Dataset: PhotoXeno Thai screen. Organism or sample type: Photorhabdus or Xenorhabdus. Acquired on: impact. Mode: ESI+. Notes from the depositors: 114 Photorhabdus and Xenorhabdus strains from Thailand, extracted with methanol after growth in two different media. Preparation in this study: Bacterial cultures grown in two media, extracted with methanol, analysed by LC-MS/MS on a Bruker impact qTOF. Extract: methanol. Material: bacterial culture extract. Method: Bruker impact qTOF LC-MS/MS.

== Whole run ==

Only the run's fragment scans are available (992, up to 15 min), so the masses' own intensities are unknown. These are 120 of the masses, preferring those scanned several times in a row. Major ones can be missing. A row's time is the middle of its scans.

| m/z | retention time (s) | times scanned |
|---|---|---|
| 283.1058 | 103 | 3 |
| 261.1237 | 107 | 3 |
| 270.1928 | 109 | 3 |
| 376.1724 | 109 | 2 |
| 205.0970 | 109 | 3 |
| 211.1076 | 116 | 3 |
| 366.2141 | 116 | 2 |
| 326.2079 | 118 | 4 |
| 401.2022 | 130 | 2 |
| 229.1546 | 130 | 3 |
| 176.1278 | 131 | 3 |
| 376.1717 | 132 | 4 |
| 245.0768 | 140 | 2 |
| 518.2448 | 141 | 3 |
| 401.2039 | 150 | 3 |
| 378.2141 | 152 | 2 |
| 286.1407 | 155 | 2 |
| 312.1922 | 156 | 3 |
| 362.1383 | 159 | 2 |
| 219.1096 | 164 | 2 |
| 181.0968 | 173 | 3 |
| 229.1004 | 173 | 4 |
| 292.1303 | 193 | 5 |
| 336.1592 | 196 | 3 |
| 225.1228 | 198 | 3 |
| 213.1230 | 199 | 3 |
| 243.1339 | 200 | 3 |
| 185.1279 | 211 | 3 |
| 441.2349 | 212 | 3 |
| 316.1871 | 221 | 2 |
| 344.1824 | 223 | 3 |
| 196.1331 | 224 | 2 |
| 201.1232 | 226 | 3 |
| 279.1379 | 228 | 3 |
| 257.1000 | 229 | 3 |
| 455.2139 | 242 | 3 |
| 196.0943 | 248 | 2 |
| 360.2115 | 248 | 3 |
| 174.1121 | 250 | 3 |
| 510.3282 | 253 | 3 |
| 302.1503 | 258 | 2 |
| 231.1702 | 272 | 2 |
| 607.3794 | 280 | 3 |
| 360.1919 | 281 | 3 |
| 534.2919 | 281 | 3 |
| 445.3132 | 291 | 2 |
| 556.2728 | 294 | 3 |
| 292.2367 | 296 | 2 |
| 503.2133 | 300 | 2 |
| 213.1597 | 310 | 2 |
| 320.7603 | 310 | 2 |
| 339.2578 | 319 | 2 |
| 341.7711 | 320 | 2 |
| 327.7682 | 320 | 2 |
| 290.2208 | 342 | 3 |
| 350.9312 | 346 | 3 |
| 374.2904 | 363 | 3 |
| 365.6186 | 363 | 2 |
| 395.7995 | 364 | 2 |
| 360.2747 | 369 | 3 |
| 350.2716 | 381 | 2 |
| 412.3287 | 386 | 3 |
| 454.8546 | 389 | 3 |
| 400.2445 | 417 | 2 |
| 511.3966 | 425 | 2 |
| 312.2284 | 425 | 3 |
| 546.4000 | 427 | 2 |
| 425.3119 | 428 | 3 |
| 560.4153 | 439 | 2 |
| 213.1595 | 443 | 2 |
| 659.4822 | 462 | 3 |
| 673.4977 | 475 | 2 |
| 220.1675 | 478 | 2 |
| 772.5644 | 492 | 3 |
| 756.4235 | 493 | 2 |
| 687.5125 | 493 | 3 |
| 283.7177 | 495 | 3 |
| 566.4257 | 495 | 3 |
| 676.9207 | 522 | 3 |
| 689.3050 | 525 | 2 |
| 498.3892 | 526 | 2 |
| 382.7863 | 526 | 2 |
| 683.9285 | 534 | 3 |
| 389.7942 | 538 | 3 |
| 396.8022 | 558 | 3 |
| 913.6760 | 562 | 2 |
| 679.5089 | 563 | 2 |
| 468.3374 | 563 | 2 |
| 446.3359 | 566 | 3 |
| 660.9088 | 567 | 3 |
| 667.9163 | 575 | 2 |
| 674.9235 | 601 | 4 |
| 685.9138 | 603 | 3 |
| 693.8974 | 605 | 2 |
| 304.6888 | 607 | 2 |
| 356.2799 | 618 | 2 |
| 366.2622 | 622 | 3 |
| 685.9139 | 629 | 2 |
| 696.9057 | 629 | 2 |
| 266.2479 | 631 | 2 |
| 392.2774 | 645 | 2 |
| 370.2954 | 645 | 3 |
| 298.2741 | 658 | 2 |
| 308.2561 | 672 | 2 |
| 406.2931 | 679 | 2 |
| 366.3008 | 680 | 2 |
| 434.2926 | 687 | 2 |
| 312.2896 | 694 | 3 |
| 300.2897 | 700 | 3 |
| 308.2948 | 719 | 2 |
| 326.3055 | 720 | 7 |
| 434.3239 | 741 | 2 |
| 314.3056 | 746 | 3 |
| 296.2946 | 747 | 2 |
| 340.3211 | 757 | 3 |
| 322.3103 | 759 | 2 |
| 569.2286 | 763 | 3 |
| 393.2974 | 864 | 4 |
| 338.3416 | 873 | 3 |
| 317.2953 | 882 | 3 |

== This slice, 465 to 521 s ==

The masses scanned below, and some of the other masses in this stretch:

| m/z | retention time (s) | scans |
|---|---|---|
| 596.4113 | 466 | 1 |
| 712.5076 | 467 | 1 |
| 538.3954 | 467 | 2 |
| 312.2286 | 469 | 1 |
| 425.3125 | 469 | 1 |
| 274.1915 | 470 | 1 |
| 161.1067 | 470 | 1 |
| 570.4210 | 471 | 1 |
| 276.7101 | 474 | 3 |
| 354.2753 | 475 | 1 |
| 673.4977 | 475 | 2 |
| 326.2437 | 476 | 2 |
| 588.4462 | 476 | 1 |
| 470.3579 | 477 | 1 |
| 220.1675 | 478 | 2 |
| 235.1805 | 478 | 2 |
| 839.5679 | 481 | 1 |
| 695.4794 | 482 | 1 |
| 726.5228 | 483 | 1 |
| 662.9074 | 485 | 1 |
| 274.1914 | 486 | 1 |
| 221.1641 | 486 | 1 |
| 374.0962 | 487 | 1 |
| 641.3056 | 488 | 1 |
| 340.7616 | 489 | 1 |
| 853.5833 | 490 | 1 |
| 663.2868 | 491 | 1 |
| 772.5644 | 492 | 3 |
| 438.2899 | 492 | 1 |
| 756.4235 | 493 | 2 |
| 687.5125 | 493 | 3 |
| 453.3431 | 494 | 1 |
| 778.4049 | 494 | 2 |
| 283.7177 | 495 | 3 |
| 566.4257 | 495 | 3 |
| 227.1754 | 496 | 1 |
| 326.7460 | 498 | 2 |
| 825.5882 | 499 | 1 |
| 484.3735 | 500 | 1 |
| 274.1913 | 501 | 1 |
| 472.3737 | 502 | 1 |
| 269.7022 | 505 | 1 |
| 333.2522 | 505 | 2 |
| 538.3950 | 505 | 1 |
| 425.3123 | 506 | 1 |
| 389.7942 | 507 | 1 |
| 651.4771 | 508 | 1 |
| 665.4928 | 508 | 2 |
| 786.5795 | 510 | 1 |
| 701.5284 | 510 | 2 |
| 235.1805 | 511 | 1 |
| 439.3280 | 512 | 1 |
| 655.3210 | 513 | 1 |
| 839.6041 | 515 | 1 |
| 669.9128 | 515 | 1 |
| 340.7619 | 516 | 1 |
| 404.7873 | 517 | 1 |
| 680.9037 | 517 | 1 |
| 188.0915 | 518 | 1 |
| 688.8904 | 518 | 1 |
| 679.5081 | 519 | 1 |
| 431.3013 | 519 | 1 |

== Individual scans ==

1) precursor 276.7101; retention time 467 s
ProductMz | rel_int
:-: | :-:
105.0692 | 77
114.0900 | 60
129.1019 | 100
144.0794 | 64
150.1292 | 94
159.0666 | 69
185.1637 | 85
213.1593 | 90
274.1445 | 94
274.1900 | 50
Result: No confident match or formula.

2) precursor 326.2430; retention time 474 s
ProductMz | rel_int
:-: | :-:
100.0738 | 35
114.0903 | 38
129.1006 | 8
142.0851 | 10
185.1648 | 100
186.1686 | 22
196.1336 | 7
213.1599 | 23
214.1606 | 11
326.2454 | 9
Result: Formula candidates: C17H32N3O3+, score 0.09.

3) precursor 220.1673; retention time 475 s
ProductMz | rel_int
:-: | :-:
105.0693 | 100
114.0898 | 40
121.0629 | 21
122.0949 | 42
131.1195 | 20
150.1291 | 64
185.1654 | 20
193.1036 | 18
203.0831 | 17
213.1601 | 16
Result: Ion formula probably C14H22NO+.

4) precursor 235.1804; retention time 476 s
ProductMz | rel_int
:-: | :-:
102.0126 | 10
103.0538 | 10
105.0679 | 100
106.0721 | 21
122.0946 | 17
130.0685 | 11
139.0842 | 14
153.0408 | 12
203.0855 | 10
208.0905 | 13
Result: Formula candidates: C14H23N2O+, score 0.08.

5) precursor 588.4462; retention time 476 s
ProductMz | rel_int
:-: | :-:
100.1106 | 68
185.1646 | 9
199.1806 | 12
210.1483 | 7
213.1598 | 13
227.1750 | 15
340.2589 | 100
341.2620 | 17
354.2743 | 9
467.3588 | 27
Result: [M+H]+ of C33H57N5O4; a weak lead is CNC(C(=O)N(C)C(C(=O)N(C)C(C(=O)N(C)C(CC(C)C)C(=O)NCCc1ccccc1)C(C)C)C(C)C)C(C)C or something close to it. Estimated probability 0.51. Likely class: Carboxylic acids and derivatives.
Peak assignments:
100.1106: C6H14N+
185.1646: C10H21N2O+
199.1806: C11H23N2O+
210.1483: C12H20NO2+
213.1598: C11H21N2O2+
227.1750: C12H23N2O2+

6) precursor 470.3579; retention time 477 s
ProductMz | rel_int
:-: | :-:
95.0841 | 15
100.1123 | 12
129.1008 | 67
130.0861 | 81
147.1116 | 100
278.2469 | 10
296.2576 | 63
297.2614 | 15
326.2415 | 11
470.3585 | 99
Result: Ion formula probably C25H48N3O5+. Estimated probability 0.54.
Peak assignments:
95.0841: C7H11+
100.1123: C6H14N+
130.0861: C6H12NO2+
147.1116: C6H15N2O2+
278.2469: C18H32NO+ (C7H16N2O4 lost)
296.2576: C18H34NO2+ (C7H14N2O3 lost)
326.2415: C17H32N3O3+ (C8H16O2 lost)
470.3585: C25H48N3O5+ precursor

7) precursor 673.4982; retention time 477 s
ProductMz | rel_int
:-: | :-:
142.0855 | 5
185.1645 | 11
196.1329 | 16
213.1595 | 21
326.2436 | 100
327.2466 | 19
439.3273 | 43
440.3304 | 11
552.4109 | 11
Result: Ion C37H65N6O5+, likely [M+H]+ of C37H64N6O5; structure open. Estimated probability 0.98. Likely class: Carboxylic acids and derivatives.
Peak assignments:
142.0855: C7H12NO2+
185.1645: C10H21N2O+
196.1329: C11H18NO2+
213.1595: C11H21N2O2+
Possible structures for C37H64N6O5 [M+H]+ (probability):
CNC(C(=O)NC(C(=O)N(C)C(C(=O)N(C)C(C(=O)N(C)C(C(=O)NCCc1ccccc1)C(C)C)C(C)C)C(C)C)C(C)C)C(C)C 50%
none of these 50%

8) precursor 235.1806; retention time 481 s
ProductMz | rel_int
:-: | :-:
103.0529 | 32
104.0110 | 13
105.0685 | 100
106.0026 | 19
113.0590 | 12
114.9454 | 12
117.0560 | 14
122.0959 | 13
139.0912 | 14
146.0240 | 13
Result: Formula candidates: C14H23N2O+, score 0.10.

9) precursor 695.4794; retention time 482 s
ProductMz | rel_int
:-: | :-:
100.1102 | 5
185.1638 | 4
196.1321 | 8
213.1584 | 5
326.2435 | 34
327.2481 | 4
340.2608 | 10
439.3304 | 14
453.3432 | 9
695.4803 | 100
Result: Ion C37H64N6NaO5+, likely [M+Na]+ of C37H64N6O5; structure open. Estimated probability 0.86. Likely class: Carboxylic acids and derivatives. This ion alone may not settle the call.
Peak assignments:
100.1102: C6H14N+
185.1638: C10H21N2O+
196.1321: C11H18NO2+
695.4803: C37H64N6NaO5+ precursor

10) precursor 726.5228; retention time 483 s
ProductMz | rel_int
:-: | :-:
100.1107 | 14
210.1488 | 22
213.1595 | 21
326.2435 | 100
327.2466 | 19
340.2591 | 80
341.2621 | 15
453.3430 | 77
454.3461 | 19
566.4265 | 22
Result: Ion C40H68N7O5+, likely [M+H]+ of C40H67N7O5; structure open. Estimated probability 0.75.
Peak assignments:
100.1107: C6H14N+
210.1488: C12H20NO2+
213.1595: C11H21N2O2+

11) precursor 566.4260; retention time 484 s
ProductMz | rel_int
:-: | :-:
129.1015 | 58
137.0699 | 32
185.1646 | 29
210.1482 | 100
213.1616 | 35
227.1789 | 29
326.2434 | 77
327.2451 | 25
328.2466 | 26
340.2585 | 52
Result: Unknown.

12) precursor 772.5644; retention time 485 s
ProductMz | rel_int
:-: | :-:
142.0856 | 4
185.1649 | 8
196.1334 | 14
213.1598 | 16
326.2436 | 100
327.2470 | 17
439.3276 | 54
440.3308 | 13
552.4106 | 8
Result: Ion C42H74N7O6+, likely [M+H]+ of C42H73N7O6; structure open. Estimated probability 0.95. Likely class: Carboxylic acids and derivatives.
Peak assignments:
142.0856: C7H12NO2+
185.1649: C10H21N2O+
196.1334: C11H18NO2+
213.1598: C11H21N2O2+
Possible structures for C42H73N7O6 [M+H]+ (probability):
Rhabdopeptide O, CNC(C(=O)NC(C(=O)N(C)C(C(=O)N(C)C(C(=O)NC(C(=O)N(C)C(C(=O)NCCc1ccccc1)C(C)C)C(C)C)C(C)C)C(C)C)C(C)C)C(C)C 12%
CNC(C(=O)NC(C(=O)N(C)C(C(=O)N(C)C(C(=O)N(C)C(C(=O)NC(C(=O)NCCc1ccccc1)C(C)C)C(C)C)C(C)C)C(C)C)C(C)C)C(C)C (in silico) 6%
none of these 82%

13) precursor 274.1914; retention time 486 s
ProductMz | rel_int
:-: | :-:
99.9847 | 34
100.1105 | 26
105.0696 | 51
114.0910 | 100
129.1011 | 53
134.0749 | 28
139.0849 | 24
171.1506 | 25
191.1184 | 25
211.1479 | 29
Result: Low-mass fragments fit 100.1105 C6H14N+. Formula candidates: C13H28N3OS+, score 0.15.

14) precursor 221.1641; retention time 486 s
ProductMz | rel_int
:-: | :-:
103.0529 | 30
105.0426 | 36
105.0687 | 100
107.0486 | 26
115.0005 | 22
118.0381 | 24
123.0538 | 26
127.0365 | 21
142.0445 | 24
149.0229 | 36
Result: Unknown.

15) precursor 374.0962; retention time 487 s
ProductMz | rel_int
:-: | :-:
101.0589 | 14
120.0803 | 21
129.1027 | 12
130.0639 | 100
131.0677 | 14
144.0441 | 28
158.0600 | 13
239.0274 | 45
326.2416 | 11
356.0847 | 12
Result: Losses from the precursor: H2O to 356.0847. Formula candidates: C17H16N3O7+, score 0.65. If right, neutral C17H15N3O7, [M+H]+. If C17H16N3O7+: assigned product ions: 356.0847 C17H14N3O6+, 239.0274 C9H7N2O6+, 158.0600 C10H8NO+, 144.0441 C9H6NO+, 130.0639 C9H8N+, 120.0803 C8H10N+, 101.0589 C5H9O2+.

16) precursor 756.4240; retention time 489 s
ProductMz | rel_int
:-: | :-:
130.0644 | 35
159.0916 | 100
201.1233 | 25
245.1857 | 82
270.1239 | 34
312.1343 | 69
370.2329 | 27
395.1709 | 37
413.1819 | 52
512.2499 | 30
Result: [M+H]+ of C38H57N7O9; a weak lead is CCC(C)C1NC(=O)C(C(C)C)NC(=O)C(C(C)O)NC(=O)C(Cc2c[nH]c3ccccc23)NC(=O)C(NC(C)=O)C(C)OC(=O)C(CC(C)C)NC1=O or something close to it. Estimated probability 0.52. Likely class: Peptidomimetics.
Peak assignments:
130.0644: C9H8N+
159.0916: C10H11N2+
201.1233: C9H17N2O3+
512.2499: C26H34N5O6+
Possible structures for C38H57N7O9 [M+H]+ (probability):
CCC(C)C1NC(=O)C(C(C)C)NC(=O)C(C(C)O)NC(=O)C(Cc2c[nH]c3ccccc23)NC(=O)C(NC(C)=O)C(C)OC(=O)C(CC(C)C)NC1=O 38%
none of these 62%

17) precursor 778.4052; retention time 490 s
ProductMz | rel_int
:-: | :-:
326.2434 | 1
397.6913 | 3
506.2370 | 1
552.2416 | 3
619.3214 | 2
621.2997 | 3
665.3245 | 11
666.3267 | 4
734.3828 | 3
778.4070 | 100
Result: Comes out with scan 16, and the two masses fit one molecule, C38H57N7O9, as [M+H]+ there and [M+Na]+ here. That would make the ion C38H57N7NaO9+.

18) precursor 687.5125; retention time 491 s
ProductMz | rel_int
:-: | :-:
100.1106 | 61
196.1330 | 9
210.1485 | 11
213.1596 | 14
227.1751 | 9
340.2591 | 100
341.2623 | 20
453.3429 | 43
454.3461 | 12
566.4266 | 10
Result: Ion C38H67N6O5+, likely [M+H]+ of C38H66N6O5; structure open. Estimated probability 0.94. Likely class: Carboxylic acids and derivatives.
Peak assignments:
100.1106: C6H14N+
196.1330: C11H18NO2+
210.1485: C12H20NO2+
213.1596: C11H21N2O2+
227.1751: C12H23N2O2+
Possible structures for C38H66N6O5 [M+H]+ (probability):
CC(C)C(NC(=O)C(C(C)C)N(C)C)C(=O)N(C)C(C(=O)N(C)C(C(=O)N(C)C(C(=O)NCCc1ccccc1)C(C)C)C(C)C)C(C)C (in silico) 12%
CNC(CC(C)C)C(=O)NC(C(=O)N(C)C(C(=O)N(C)C(C(=O)N(C)C(C(=O)NCCc1ccccc1)C(C)C)C(C)C)C(C)C)C(C)C 10%
none of these 78%

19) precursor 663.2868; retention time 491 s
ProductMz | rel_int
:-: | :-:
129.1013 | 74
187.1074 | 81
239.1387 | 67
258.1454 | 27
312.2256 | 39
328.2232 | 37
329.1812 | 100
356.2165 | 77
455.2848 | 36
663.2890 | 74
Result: Ion C35H40N6NaO6+, likely [M+Na]+ of C35H40N6O6; structure open. This ion alone may not settle the call. Estimated probability 0.85.

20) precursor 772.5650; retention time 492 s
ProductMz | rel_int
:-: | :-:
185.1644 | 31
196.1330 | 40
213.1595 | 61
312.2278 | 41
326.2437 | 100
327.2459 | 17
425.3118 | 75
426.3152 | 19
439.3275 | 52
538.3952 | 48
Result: [M+H]+ of C42H73N7O6; a weak lead is CNC(C(=O)NC(C(=O)N(C)C(C(=O)NC(C(=O)N(C)C(C(=O)N(C)C(C(=O)NCCc1ccccc1)C(C)C)C(C)C)C(C)C)C(C)C)C(C)C)C(C)C or something close to it. Estimated probability 0.50. Likely class: Carboxylic acids and derivatives.
Peak assignments:
185.1644: C10H21N2O+
196.1330: C11H18NO2+
213.1595: C11H21N2O2+
Possible structures for C42H73N7O6 [M+H]+ (probability):
CNC(C(=O)NC(C(=O)N(C)C(C(=O)NC(C(=O)N(C)C(C(=O)N(C)C(C(=O)NCCc1ccccc1)C(C)C)C(C)C)C(C)C)C(C)C)C(C)C)C(C)C 15%
CC(C)C(N)C(=O)N(C)C(C(=O)NC(C(=O)N(C)C(C(=O)N(C)C(C(=O)N(C)C(C(=O)NCCc1ccccc1)C(C)C)C(C)C)C(C)C)C(C)C)C(C)C (in silico) 5%
none of these 80%

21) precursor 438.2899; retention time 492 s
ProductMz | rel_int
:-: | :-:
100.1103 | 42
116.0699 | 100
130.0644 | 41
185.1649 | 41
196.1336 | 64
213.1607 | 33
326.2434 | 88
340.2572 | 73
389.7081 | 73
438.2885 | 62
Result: Low-mass fragments fit 116.0699 C5H10NO2+, 100.1103 C6H14N+.

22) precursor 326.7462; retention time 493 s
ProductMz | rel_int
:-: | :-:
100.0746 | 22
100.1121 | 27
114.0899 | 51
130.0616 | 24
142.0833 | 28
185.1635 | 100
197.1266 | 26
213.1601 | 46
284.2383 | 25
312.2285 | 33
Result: Low-mass fragments fit 100.1121 C6H14N+.

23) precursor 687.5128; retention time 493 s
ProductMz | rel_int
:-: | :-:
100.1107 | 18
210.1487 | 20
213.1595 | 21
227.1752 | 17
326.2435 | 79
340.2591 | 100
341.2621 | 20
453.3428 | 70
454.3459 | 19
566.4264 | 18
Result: Ion C38H67N6O5+, likely [M+H]+ of C38H66N6O5; structure open. Estimated probability 0.92. Likely class: Carboxylic acids and derivatives.
Peak assignments:
100.1107: C6H14N+
210.1487: C12H20NO2+
213.1595: C11H21N2O2+
227.1752: C12H23N2O2+
Possible structures for C38H66N6O5 [M+H]+ (probability):
CC(C)C(NC(=O)C(C(C)C)N(C)C)C(=O)N(C)C(C(=O)N(C)C(C(=O)N(C)C(C(=O)NCCc1ccccc1)C(C)C)C(C)C)C(C)C (in silico) 12%
CNC(CC(C)C)C(=O)NC(C(=O)N(C)C(C(=O)N(C)C(C(=O)N(C)C(C(=O)NCCc1ccccc1)C(C)C)C(C)C)C(C)C)C(C)C 10%
none of these 78%

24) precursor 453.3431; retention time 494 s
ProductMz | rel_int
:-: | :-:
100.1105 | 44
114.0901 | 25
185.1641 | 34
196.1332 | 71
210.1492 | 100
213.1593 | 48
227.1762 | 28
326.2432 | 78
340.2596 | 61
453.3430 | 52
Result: Ion formula probably C24H45N4O4+. Estimated probability 0.55.
Peak assignments:
100.1105: C6H14N+
114.0901: C6H12NO+
185.1641: C10H21N2O+
196.1332: C11H18NO2+
210.1492: C12H20NO2+
213.1593: C11H21N2O2+
453.3430: C24H45N4O4+ precursor

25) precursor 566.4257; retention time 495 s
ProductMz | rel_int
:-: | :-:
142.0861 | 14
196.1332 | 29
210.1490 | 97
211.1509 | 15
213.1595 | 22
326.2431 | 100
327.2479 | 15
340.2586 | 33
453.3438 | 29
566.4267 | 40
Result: Ion formula probably C30H56N5O5+. Estimated probability 0.61.
Peak assignments:
142.0861: C7H12NO2+
196.1332: C11H18NO2+
210.1490: C12H20NO2+
213.1595: C11H21N2O2+
326.2431: C17H32N3O3+
340.2586: C18H34N3O3+
566.4267: C30H56N5O5+ precursor

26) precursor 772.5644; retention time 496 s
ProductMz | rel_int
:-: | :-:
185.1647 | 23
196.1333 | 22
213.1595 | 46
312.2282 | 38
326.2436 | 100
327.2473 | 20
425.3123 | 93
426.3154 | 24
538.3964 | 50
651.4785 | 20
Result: [M+H]+ of C42H73N7O6; a weak lead is CNC(C(=O)NC(C(=O)N(C)C(C(=O)NC(C(=O)N(C)C(C(=O)N(C)C(C(=O)NCCc1ccccc1)C(C)C)C(C)C)C(C)C)C(C)C)C(C)C)C(C)C or something close to it. Estimated probability 0.51. Likely class: Carboxylic acids and derivatives.
Peak assignments:
185.1647: C10H21N2O+
196.1333: C11H18NO2+
213.1595: C11H21N2O2+
Possible structures for C42H73N7O6 [M+H]+ (probability):
CNC(C(=O)NC(C(=O)N(C)C(C(=O)NC(C(=O)N(C)C(C(=O)N(C)C(C(=O)NCCc1ccccc1)C(C)C)C(C)C)C(C)C)C(C)C)C(C)C)C(C)C 15%
CC(C)C(N)C(=O)N(C)C(C(=O)NC(C(=O)N(C)C(C(=O)N(C)C(C(=O)N(C)C(C(=O)NCCc1ccccc1)C(C)C)C(C)C)C(C)C)C(C)C)C(C)C (in silico) 5%
none of these 80%

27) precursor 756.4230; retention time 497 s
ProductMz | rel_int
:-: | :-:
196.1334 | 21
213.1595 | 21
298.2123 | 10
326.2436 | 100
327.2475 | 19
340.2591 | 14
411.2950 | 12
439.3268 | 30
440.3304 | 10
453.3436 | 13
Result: Ion formula probably C38H58N7O9+. Estimated probability 0.58.
Peak assignments:
196.1334: C11H18NO2+
213.1595: C11H21N2O2+

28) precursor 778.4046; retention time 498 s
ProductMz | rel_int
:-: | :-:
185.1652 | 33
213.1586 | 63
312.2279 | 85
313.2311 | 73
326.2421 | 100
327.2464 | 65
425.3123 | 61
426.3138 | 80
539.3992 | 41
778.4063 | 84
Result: Comes out with scan 16, and the two masses fit one molecule, C38H57N7O9, as [M+H]+ there and [M+Na]+ here. So this ion is probably C38H57N7NaO9+.
Peak assignments:
185.1652: C10H21N2O+
778.4063: C38H57N7NaO9+ precursor

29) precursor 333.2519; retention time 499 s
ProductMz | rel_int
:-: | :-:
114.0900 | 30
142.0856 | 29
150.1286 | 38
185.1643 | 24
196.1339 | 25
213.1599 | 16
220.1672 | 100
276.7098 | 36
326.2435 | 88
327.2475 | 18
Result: Low-mass fragments fit 150.1286 C10H16N+.

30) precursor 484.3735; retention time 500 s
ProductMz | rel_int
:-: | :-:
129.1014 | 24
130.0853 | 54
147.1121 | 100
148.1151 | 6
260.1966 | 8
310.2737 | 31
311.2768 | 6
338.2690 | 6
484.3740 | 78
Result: Ion C26H50N3O5+, likely [M+H]+ of C26H49N3O5; structure open. Estimated probability 0.85.
Peak assignments:
130.0853: C6H12NO2+
147.1121: C6H15N2O2+
310.2737: C19H36NO2+ (C7H14N2O3 lost)
338.2690: C20H36NO3+ (C6H14N2O2 lost)
484.3740: C26H50N3O5+ precursor

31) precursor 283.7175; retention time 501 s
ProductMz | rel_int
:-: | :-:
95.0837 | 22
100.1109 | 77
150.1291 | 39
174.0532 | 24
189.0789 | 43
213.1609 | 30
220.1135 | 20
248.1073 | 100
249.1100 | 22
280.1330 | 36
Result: Not annotated.

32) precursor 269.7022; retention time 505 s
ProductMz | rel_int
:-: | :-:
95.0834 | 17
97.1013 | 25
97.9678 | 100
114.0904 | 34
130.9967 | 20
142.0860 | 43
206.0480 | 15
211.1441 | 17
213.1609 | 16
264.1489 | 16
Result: Not annotated.

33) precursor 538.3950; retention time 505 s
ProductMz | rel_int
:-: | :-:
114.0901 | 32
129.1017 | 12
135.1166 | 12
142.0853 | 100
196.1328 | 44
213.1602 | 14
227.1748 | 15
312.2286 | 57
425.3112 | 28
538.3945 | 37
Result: Ion formula probably C28H52N5O5+. Estimated probability 0.61.
Peak assignments:
114.0901: C6H12NO+
135.1166: C10H15+
142.0853: C7H12NO2+
196.1328: C11H18NO2+
227.1748: C12H23N2O2+
312.2286: C16H30N3O3+
538.3945: C28H52N5O5+ precursor

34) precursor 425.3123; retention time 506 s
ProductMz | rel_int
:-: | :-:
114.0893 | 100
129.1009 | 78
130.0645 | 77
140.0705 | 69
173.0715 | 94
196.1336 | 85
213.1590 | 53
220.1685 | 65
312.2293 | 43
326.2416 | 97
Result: Possibly a dimer of the ion at 213.1590.

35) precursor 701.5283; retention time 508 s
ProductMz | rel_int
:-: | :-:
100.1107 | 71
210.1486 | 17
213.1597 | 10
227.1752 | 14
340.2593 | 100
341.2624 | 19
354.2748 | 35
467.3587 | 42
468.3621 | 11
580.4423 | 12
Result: [M+H]+ of C39H68N6O5; probably Rhabdopeptide 700.5, CNC(C(=O)N(C)C(CC(C)C)C(=O)N(C)C(C(=O)N(C)C(C(=O)N(C)C(C(=O)NCCc1ccccc1)C(C)C)C(C)C)C(C)C)C(C)C or a near isomer. Estimated probability 0.78.
Peak assignments:
100.1107: C6H14N+
210.1486: C12H20NO2+
213.1597: C11H21N2O2+
227.1752: C12H23N2O2+

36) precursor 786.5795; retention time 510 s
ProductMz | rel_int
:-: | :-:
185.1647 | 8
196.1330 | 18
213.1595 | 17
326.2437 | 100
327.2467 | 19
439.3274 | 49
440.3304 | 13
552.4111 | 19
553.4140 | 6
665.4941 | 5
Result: [M+H]+ of C43H75N7O6; a weak lead is CNC(C(=O)NC(C(=O)N(C)C(C(=O)N(C)C(C(=O)N(C)C(C(=O)N(C)C(C(=O)NCCc1ccccc1)C(C)C)C(C)C)C(C)C)C(C)C)C(C)C)C(C)C or something close to it. Estimated probability 0.51.
Peak assignments:
185.1647: C10H21N2O+
196.1330: C11H18NO2+
213.1595: C11H21N2O2+
Possible structures for C43H75N7O6 [M+H]+ (probability):
CNC(C(=O)NC(C(=O)N(C)C(C(=O)N(C)C(C(=O)N(C)C(C(=O)N(C)C(C(=O)NCCc1ccccc1)C(C)C)C(C)C)C(C)C)C(C)C)C(C)C)C(C)C 33%
CC(C)C(N)C(=O)N(C)C(C(=O)N(C)C(C(=O)N(C)C(C(=O)N(C)C(C(=O)N(C)C(C(=O)NCCc1ccccc1)C(C)C)C(C)C)C(C)C)C(C)C)C(C)C (in silico) 4%
none of these 63%

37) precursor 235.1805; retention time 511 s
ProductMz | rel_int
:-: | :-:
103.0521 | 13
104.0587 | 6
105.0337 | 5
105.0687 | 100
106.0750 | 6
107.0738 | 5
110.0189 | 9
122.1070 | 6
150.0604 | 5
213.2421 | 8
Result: Formula candidates: C14H23N2O+, score 0.17.

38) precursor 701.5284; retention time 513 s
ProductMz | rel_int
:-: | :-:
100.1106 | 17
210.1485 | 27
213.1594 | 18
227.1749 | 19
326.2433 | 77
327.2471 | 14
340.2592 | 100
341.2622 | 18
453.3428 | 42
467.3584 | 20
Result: [M+H]+ of C39H68N6O5; probably Rhabdopeptide 700.5, CNC(C(=O)N(C)C(CC(C)C)C(=O)N(C)C(C(=O)N(C)C(C(=O)N(C)C(C(=O)NCCc1ccccc1)C(C)C)C(C)C)C(C)C)C(C)C or a near isomer. Estimated probability 0.72. Likely class: Carboxylic acids and derivatives.
Peak assignments:
100.1106: C6H14N+
210.1485: C12H20NO2+
213.1594: C11H21N2O2+
227.1749: C12H23N2O2+

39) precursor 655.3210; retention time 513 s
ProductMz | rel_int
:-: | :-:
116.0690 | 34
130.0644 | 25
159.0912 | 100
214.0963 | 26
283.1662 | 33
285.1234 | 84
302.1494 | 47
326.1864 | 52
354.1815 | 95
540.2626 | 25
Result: [M+H]+ of C36H42N6O6; a weak lead is Xeneprotide B, CC(C)CC(=O)NC1C(=O)NC(Cc2c[nH]c3ccccc23)C(=O)NC(Cc2c[nH]c3ccccc23)C(=O)N2CCCC2C(=O)OC1C or something close to it. Estimated probability 0.51.
Peak assignments:
116.0690: C5H10NO2+
130.0644: C9H8N+
159.0912: C10H11N2+
214.0963: C12H12N3O+
540.2626: C31H34N5O4+ (C5H9NO2 lost)

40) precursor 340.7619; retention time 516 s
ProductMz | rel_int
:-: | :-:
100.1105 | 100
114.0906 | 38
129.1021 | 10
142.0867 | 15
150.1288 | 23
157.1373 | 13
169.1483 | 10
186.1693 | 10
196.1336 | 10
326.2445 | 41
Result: Low-mass fragments fit 100.1105 C6H14N+.

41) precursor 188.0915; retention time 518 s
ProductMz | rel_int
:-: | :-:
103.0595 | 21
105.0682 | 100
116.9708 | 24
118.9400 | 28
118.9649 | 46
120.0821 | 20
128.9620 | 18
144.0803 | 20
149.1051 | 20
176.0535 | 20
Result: Ion formula probably C8H14NO4+. A better scan would help confirm this. Much of the strong signal is not assigned to this ion.

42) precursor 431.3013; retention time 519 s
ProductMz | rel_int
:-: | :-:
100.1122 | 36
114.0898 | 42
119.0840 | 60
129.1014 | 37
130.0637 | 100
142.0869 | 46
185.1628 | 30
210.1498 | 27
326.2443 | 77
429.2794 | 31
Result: Low-mass fragments fit 100.1122 C6H14N+.

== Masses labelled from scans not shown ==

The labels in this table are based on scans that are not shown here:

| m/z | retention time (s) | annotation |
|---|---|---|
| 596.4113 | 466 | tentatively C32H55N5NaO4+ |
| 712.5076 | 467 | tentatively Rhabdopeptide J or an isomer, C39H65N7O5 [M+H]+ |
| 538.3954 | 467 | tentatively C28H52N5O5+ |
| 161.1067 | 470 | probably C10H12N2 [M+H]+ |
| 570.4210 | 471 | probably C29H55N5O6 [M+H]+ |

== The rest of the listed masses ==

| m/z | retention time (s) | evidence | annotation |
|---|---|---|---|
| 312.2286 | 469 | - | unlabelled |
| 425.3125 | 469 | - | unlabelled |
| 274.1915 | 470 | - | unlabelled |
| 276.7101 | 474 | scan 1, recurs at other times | unlabelled (perhaps background, or a peak's tail) |
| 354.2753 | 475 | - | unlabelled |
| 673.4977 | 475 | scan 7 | probably C37H64N6O5 [M+H]+ |
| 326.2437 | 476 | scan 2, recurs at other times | unlabelled (perhaps background, or a peak's tail) |
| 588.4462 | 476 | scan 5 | tentatively CNC(C(=O)N(C)C(C(=O)N(C)C(C(=O)N(C)C(CC(C)C)C(=O)NCCc1ccccc1)C(C)C)C(C)C)C(C)C or an isomer, C33H57N5O4 [M+H]+ |
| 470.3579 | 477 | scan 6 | tentatively C25H48N3O5+ |
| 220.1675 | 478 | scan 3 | tentatively C14H22NO+ |
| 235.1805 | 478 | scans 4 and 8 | unlabelled |
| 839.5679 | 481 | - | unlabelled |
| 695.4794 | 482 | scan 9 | probably C37H64N6O5 [M+Na]+ |
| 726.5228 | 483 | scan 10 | probably C40H67N7O5 [M+H]+ |
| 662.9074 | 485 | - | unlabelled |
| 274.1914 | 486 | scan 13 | unlabelled |
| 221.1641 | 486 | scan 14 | unlabelled |
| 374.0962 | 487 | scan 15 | unlabelled |
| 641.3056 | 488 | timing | probably [M+H]+ of the molecule that gives 663.2868 (C35H40N6O6) |
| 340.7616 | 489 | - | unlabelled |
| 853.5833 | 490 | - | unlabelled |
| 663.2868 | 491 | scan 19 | probably C35H40N6O6 [M+Na]+ |
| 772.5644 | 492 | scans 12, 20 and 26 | tentatively CNC(C(=O)NC(C(=O)N(C)C(C(=O)NC(C(=O)N(C)C(C(=O)N(C)C(C(=O)NCCc1ccccc1)C(C)C)C(C)C)C(C)C)C(C)C)C(C)C)C(C)C or an isomer, C42H73N7O6 [M+H]+ |
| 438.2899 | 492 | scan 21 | unlabelled |
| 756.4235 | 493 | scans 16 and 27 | tentatively CCC(C)C1NC(=O)C(C(C)C)NC(=O)C(C(C)O)NC(=O)C(Cc2c[nH]c3ccccc23)NC(=O)C(NC(C)=O)C(C)OC(=O)C(CC(C)C)NC1=O or an isomer, C38H57N7O9 [M+H]+ |
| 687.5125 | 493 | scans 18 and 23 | probably C38H66N6O5 [M+H]+ |
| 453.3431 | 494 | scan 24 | tentatively C24H45N4O4+ |
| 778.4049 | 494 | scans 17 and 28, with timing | probably [M+Na]+ of the molecule that gives 756.4235 (C38H57N7O9) |
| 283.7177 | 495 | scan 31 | unlabelled |
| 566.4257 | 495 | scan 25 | tentatively C30H56N5O5+ |
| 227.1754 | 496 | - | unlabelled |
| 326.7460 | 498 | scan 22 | unlabelled |
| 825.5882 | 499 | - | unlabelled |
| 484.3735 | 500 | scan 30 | probably C26H49N3O5 [M+H]+ |
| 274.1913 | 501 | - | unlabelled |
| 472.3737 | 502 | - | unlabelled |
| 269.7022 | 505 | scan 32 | unlabelled |
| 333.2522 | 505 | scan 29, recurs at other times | unlabelled (perhaps background, or a peak's tail) |
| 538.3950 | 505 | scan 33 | tentatively C28H52N5O5+ |
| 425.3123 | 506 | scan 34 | unlabelled |
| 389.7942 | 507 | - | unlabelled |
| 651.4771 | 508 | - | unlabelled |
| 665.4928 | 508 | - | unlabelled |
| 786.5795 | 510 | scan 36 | tentatively CNC(C(=O)NC(C(=O)N(C)C(C(=O)N(C)C(C(=O)N(C)C(C(=O)N(C)C(C(=O)NCCc1ccccc1)C(C)C)C(C)C)C(C)C)C(C)C)C(C)C)C(C)C or an isomer, C43H75N7O6 [M+H]+ |
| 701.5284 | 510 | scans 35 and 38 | likely Rhabdopeptide 700.5 or an isomer, C39H68N6O5 [M+H]+ |
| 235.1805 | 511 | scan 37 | unlabelled |
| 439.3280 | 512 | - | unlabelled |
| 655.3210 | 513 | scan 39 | tentatively Xeneprotide B or an isomer, C36H42N6O6 [M+H]+ |
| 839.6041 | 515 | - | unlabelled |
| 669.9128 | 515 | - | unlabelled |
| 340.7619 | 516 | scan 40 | unlabelled |
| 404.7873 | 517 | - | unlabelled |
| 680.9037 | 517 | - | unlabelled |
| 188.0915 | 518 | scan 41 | tentatively C8H14NO4+ (the spectrum may be mixed) |
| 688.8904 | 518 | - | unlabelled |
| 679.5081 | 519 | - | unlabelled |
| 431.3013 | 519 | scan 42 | unlabelled |

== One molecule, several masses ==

- At 491 s, 2 masses probably come from one molecule, C35H40N6O6: 663.2868 [M+Na]+ and 641.3056 [M+H]+.
- At 493 s, 2 masses probably come from one molecule, tentatively CCC(C)C1NC(=O)C(C(C)C)NC(=O)C(C(C)O)NC(=O)C(Cc2c[nH]c3ccccc23)NC(=O)C(NC(C)=O)C(C)OC(=O)C(CC(C)C)NC1=O or an isomer (C38H57N7O9): 756.4235 [M+H]+ and 778.4049 [M+Na]+.